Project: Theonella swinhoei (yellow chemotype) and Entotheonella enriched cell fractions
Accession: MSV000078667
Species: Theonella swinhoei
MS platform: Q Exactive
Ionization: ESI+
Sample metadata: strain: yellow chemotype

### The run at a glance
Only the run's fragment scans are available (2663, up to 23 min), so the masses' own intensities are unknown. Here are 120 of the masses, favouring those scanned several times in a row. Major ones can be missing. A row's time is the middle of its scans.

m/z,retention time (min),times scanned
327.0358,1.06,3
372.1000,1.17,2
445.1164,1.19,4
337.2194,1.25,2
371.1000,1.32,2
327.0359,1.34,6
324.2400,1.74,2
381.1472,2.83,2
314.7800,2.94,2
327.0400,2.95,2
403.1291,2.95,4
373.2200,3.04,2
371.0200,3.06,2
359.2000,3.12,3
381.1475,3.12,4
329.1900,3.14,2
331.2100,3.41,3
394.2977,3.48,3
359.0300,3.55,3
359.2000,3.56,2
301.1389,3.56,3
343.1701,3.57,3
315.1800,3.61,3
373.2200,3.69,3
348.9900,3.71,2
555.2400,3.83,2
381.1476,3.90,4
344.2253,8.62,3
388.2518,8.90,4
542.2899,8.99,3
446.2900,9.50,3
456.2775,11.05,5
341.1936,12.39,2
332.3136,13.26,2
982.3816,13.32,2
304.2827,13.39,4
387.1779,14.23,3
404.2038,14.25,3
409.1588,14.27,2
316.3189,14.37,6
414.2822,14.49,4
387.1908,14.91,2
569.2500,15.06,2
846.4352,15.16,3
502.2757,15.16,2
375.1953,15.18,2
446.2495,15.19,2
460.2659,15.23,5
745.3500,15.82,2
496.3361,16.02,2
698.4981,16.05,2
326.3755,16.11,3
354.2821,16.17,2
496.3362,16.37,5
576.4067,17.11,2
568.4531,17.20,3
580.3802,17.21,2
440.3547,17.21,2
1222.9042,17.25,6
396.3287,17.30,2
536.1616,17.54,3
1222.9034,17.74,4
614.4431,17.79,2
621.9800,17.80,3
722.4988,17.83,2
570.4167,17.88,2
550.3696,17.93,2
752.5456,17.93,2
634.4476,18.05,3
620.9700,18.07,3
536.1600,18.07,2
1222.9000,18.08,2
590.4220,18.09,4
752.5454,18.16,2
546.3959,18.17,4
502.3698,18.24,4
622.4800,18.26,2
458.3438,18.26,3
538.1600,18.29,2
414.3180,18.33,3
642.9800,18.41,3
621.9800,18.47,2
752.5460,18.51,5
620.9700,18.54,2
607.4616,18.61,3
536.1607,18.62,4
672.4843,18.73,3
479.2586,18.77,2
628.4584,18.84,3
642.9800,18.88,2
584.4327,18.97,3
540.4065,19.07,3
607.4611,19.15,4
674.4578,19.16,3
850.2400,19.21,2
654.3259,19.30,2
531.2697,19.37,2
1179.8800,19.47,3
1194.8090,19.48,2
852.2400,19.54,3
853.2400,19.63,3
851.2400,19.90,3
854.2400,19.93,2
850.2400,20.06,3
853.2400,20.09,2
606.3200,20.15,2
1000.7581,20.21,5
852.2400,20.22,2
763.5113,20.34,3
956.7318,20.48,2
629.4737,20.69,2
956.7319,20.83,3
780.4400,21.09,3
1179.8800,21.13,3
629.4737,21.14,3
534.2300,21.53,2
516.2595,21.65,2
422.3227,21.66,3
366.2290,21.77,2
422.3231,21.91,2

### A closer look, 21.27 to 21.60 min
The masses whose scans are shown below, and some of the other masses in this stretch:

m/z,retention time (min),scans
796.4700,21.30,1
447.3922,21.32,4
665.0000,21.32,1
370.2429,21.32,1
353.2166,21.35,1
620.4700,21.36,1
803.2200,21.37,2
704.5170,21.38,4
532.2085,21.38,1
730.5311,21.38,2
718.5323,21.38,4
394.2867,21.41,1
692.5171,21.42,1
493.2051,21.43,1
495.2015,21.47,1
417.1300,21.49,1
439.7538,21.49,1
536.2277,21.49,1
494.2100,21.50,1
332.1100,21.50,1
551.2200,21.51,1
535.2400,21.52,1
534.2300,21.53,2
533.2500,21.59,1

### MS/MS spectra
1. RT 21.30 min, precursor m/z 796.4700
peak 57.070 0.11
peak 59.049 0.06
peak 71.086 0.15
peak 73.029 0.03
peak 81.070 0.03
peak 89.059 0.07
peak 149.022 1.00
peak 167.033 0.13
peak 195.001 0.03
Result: Low-mass fragments fit 89.059 C4H9O2+, 71.086 C5H11+, 59.049 C3H7O+.

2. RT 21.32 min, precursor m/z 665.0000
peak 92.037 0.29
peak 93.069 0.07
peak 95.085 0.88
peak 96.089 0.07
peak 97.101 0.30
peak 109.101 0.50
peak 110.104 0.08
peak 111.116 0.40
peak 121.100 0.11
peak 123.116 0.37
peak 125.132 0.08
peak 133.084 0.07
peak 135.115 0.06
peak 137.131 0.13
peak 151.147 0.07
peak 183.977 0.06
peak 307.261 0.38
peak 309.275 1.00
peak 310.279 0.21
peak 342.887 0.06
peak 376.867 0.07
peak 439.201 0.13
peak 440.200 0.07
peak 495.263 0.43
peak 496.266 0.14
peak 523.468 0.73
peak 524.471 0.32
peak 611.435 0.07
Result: Low-mass fragments fit 137.131 C10H17+, 125.132 C9H17+, 123.116 C9H15+, 121.100 C9H13+, 111.116 C8H15+, 109.101 C8H13+, 97.101 C7H13+, 95.085 C7H11+, 93.069 C7H9+.

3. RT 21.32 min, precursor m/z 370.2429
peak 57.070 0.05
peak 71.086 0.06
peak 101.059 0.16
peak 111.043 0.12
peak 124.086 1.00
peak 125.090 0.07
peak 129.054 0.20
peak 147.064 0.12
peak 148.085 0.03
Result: Tentative formulas, best first: C17H32N5O4+, score 0.10. Low-mass fragments fit 129.054 C6H9O3+, 124.086 C6H10N3+, 111.043 C6H7O2+, 101.059 C5H9O2+, 71.086 C5H11+.

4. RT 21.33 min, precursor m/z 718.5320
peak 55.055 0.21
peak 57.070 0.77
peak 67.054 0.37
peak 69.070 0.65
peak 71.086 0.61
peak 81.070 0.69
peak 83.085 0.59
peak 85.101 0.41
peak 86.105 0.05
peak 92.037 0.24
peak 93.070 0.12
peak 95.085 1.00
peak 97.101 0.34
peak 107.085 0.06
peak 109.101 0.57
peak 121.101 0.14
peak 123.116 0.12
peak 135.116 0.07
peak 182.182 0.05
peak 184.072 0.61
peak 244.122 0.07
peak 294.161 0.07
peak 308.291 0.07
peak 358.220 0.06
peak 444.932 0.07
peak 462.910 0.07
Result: Level 3: PC 31:1 | C39H76NO8P | [M+H]+.
Peak formulas, by exact mass:
- 184.072 C5H15NO4P+
- 135.116 C10H15+
- 123.116 C9H15+
- 121.101 C9H13+
- 109.101 C8H13+
- 107.085 C8H11+
- 97.101 C7H13+
- 95.085 C7H11+
- 93.070 C7H9+
- 85.101 C6H13+
- 83.085 C6H11+
- 81.070 C6H9+
- 71.086 C5H11+
- 69.070 C5H9+
- 67.054 C5H7+
- 57.070 C4H9+
- 55.055 C4H7+

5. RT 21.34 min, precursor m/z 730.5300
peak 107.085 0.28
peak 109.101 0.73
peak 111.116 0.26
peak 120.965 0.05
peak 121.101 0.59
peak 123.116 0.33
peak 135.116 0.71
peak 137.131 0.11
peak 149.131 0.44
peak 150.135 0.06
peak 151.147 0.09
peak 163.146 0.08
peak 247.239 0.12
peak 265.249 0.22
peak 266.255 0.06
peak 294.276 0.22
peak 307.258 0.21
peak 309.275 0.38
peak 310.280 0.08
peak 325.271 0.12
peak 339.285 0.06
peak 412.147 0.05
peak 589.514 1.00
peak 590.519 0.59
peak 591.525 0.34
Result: Fragments are those of a phosphatidylethanolamine. Mass fits PE 35:2, C40H76NO8P, as [M+H]+. Sum composition; the individual chains are not resolved.
Peak formulas, by exact mass:
- 589.514 C38H69O4+
- 325.271 C20H37O3+
- 294.276 C19H36NO+
- 163.146 C12H19+
- 151.147 C11H19+
- 149.131 C11H17+
- 137.131 C10H17+
- 135.116 C10H15+
- 123.116 C9H15+
- 121.101 C9H13+
- 111.116 C8H15+
- 109.101 C8H13+
- 107.085 C8H11+

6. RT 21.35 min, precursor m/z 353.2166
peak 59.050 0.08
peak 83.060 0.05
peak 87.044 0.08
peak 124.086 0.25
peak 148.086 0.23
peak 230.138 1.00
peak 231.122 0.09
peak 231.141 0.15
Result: Reads as magnesium adduct ion (MgC13H35N3O4S+). This scan alone may not settle the call.

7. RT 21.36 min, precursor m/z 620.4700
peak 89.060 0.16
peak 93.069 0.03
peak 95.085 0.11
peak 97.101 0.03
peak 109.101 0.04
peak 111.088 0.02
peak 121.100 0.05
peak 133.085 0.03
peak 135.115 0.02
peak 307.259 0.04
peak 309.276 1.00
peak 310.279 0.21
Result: Ion C33H66NO9+, likely [M+NH4]+ of C33H62O9; structure open.
Structure candidates for C33H62O9 [M+NH4]+, most likely first:
- 0.11 CCCCCCCCC=CCCCCCCCC(=O)OCCOCC(OCCO)C1CCC(OCCO)C1OCCO
- 0.89 other
Peak formulas, by exact mass:
- 309.276 C20H37O2+
- 121.100 C9H13+
- 95.085 C7H11+

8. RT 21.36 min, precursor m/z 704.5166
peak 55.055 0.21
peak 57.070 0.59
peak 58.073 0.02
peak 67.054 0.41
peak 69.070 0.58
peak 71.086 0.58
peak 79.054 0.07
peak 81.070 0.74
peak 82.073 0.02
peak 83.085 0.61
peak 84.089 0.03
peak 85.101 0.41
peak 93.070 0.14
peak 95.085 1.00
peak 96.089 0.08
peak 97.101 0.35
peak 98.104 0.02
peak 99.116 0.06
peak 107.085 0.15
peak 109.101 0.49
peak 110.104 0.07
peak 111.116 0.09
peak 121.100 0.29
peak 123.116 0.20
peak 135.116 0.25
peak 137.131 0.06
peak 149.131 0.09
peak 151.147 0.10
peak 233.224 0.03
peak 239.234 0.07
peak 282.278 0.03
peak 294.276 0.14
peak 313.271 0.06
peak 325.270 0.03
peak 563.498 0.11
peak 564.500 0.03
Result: Ion C38H75NO8P+, likely [M+H]+ of C38H74NO8P; structure open. Likely class: Glycerophospholipids.
Peak formulas, by exact mass:
- 563.498 C36H67O4+
- 313.271 C19H37O3+
- 294.276 C19H36NO+
- 151.147 C11H19+
- 149.131 C11H17+
- 137.131 C10H17+
- 135.116 C10H15+
- 123.116 C9H15+
- 121.100 C9H13+
- 111.116 C8H15+
- 109.101 C8H13+
- 107.085 C8H11+
- 99.116 C7H15+
- 97.101 C7H13+
- 95.085 C7H11+
- 93.070 C7H9+
- 85.101 C6H13+
- 83.085 C6H11+
- 81.070 C6H9+
- 79.054 C6H7+
- 71.086 C5H11+
- 69.070 C5H9+
- 67.054 C5H7+
- 57.070 C4H9+
- 55.055 C4H7+

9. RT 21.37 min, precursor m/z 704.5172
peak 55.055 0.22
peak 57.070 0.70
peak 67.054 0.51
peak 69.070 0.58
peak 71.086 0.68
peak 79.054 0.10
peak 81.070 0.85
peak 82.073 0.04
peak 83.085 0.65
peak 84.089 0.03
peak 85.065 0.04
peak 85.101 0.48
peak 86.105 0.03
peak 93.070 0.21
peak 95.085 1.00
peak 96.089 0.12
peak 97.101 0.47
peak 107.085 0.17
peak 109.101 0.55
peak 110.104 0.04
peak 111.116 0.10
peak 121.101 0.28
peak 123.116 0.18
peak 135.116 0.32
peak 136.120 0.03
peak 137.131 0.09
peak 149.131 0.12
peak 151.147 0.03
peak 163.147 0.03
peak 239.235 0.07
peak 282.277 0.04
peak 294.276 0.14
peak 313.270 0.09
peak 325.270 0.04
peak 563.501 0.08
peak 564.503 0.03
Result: Ion C38H75NO8P+, likely [M+H]+ of C38H74NO8P; structure open. Likely class: Glycerophospholipids.
Peak formulas, by exact mass:
- 563.501 C36H67O4+
- 294.276 C19H36NO+
- 239.235 C16H31O+
- 149.131 C11H17+
- 137.131 C10H17+
- 135.116 C10H15+
- 123.116 C9H15+
- 121.101 C9H13+
- 111.116 C8H15+
- 109.101 C8H13+
- 107.085 C8H11+
- 97.101 C7H13+
- 95.085 C7H11+
- 93.070 C7H9+
- 85.101 C6H13+
- 83.085 C6H11+
- 81.070 C6H9+
- 79.054 C6H7+
- 71.086 C5H11+
- 69.070 C5H9+
- 67.054 C5H7+
- 57.070 C4H9+
- 55.055 C4H7+

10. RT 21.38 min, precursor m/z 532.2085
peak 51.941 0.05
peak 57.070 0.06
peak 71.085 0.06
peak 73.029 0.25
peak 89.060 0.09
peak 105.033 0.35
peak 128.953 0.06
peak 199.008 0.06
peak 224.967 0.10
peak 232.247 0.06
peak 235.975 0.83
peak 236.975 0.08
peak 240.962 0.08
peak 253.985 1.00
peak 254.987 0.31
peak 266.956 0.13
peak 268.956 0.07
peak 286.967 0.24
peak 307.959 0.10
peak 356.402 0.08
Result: Low-mass fragments fit 89.060 C4H9O2+, 73.029 C3H5O2+, 71.085 C5H11+.

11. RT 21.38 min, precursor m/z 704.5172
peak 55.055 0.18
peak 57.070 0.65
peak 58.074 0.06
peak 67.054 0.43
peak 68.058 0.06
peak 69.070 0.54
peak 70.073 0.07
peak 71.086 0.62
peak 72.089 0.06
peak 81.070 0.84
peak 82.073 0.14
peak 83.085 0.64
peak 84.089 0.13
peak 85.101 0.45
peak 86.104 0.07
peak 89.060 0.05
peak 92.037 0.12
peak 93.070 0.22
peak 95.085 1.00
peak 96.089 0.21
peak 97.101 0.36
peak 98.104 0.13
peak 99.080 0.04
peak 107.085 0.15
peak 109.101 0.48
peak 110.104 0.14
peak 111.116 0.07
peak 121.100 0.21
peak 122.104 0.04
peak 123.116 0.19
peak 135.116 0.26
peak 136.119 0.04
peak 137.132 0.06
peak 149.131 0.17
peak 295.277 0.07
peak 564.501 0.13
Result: Ion formula C38H75NO8P+; adduct and structure open. Likely class: Glycerophospholipids.
Peak formulas, by exact mass:
- 149.131 C11H17+
- 137.132 C10H17+
- 135.116 C10H15+
- 123.116 C9H15+
- 121.100 C9H13+
- 111.116 C8H15+
- 109.101 C8H13+
- 107.085 C8H11+
- 97.101 C7H13+
- 95.085 C7H11+
- 93.070 C7H9+
- 85.101 C6H13+
- 83.085 C6H11+
- 81.070 C6H9+
- 71.086 C5H11+
- 69.070 C5H9+
- 67.054 C5H7+
- 57.070 C4H9+
- 55.055 C4H7+

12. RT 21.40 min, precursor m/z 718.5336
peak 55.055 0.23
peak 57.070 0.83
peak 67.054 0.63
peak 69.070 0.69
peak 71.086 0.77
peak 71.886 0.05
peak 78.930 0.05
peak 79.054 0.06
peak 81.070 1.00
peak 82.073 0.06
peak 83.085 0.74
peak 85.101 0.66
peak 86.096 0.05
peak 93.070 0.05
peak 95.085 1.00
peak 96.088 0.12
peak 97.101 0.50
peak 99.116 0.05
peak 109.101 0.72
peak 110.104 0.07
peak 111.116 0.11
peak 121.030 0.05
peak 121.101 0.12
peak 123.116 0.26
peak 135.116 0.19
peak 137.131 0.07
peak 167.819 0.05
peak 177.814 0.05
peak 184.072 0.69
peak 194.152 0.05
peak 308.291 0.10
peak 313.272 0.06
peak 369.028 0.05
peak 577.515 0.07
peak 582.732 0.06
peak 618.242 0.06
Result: Ion formula C39H77NO8P+; adduct and structure open. Likely class: Glycerophospholipids.
Peak formulas, by exact mass:
- 577.515 C37H69O4+
- 313.272 C19H37O3+
- 194.152 C12H20NO+
- 184.072 C5H15NO4P+
- 137.131 C10H17+
- 135.116 C10H15+
- 123.116 C9H15+
- 121.101 C9H13+
- 111.116 C8H15+
- 109.101 C8H13+
- 99.116 C7H15+
- 97.101 C7H13+
- 95.085 C7H11+
- 93.070 C7H9+
- 86.096 C5H12N+
- 85.101 C6H13+
- 83.085 C6H11+
- 81.070 C6H9+
- 79.054 C6H7+
- 71.086 C5H11+
- 69.070 C5H9+
- 67.054 C5H7+
- 57.070 C4H9+
- 55.055 C4H7+

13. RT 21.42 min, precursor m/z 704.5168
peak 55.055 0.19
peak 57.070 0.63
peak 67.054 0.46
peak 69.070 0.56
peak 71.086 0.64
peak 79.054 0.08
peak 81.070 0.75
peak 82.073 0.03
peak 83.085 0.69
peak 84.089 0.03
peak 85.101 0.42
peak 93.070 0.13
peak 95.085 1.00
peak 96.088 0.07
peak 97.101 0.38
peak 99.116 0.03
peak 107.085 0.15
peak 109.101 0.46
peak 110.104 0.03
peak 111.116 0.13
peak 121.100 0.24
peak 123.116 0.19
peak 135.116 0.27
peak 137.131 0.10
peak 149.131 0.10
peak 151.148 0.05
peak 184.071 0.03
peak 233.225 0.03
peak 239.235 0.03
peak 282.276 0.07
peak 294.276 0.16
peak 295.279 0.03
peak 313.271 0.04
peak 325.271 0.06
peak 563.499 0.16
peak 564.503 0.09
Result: Ion formula C38H75NO8P+; adduct and structure open. Likely class: Glycerophospholipids.
Peak formulas, by exact mass:
- 563.499 C36H67O4+
- 325.271 C20H37O3+
- 282.276 C18H36NO+
- 151.148 C11H19+
- 149.131 C11H17+
- 137.131 C10H17+
- 135.116 C10H15+
- 123.116 C9H15+
- 121.100 C9H13+
- 111.116 C8H15+
- 109.101 C8H13+
- 107.085 C8H11+
- 97.101 C7H13+
- 95.085 C7H11+
- 93.070 C7H9+
- 85.101 C6H13+
- 83.085 C6H11+
- 81.070 C6H9+
- 79.054 C6H7+
- 71.086 C5H11+
- 69.070 C5H9+
- 67.054 C5H7+
- 57.070 C4H9+
- 55.055 C4H7+

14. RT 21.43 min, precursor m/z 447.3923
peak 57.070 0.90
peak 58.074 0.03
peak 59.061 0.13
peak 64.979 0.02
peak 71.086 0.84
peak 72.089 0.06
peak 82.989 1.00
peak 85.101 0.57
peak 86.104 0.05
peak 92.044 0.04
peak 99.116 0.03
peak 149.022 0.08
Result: Ion C26H56O3P+, likely [M+H]+ of C26H55O3P; structure open.
Peak formulas, by exact mass:
- 85.101 C6H13+
- 82.989 H4O3P+
- 71.086 C5H11+
- 57.070 C4H9+

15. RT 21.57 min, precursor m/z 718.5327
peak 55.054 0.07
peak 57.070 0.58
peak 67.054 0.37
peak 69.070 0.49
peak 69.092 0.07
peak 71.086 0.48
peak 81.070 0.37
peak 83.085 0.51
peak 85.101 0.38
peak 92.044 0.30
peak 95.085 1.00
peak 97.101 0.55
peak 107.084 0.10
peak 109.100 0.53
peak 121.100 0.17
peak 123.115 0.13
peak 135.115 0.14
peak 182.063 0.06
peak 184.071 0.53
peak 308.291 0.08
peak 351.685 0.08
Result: Level 3: PC 31:1 | C39H76NO8P | [M+H]+.
Peak formulas, by exact mass:
- 184.071 C5H15NO4P+
- 135.115 C10H15+
- 123.115 C9H15+
- 121.100 C9H13+
- 109.100 C8H13+
- 107.084 C8H11+
- 97.101 C7H13+
- 95.085 C7H11+
- 85.101 C6H13+
- 83.085 C6H11+
- 81.070 C6H9+
- 71.086 C5H11+
- 69.070 C5H9+
- 67.054 C5H7+
- 57.070 C4H9+
- 55.054 C4H7+

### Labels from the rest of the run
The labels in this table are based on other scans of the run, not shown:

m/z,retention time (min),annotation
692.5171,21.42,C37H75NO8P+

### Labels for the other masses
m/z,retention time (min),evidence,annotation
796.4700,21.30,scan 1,unlabelled
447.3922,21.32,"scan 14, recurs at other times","probably C26H55O3P [M+H]+ (perhaps background, or a peak's tail)"
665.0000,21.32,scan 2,unlabelled
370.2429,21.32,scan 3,unlabelled
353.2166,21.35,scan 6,probably a magnesium adduct ion
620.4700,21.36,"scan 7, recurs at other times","probably C33H62O9 [M+NH4]+ (perhaps background, or a peak's tail)"
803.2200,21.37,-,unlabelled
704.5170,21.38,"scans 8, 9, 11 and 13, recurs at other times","probably C38H74NO8P [M+H]+ (perhaps background, or a peak's tail)"
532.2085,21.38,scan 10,unlabelled
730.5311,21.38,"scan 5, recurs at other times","PE 35:2, C40H76NO8P [M+H]+ (perhaps background, or a peak's tail)"
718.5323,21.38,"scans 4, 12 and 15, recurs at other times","PC 31:1, C39H76NO8P [M+H]+ (perhaps background, or a peak's tail)"
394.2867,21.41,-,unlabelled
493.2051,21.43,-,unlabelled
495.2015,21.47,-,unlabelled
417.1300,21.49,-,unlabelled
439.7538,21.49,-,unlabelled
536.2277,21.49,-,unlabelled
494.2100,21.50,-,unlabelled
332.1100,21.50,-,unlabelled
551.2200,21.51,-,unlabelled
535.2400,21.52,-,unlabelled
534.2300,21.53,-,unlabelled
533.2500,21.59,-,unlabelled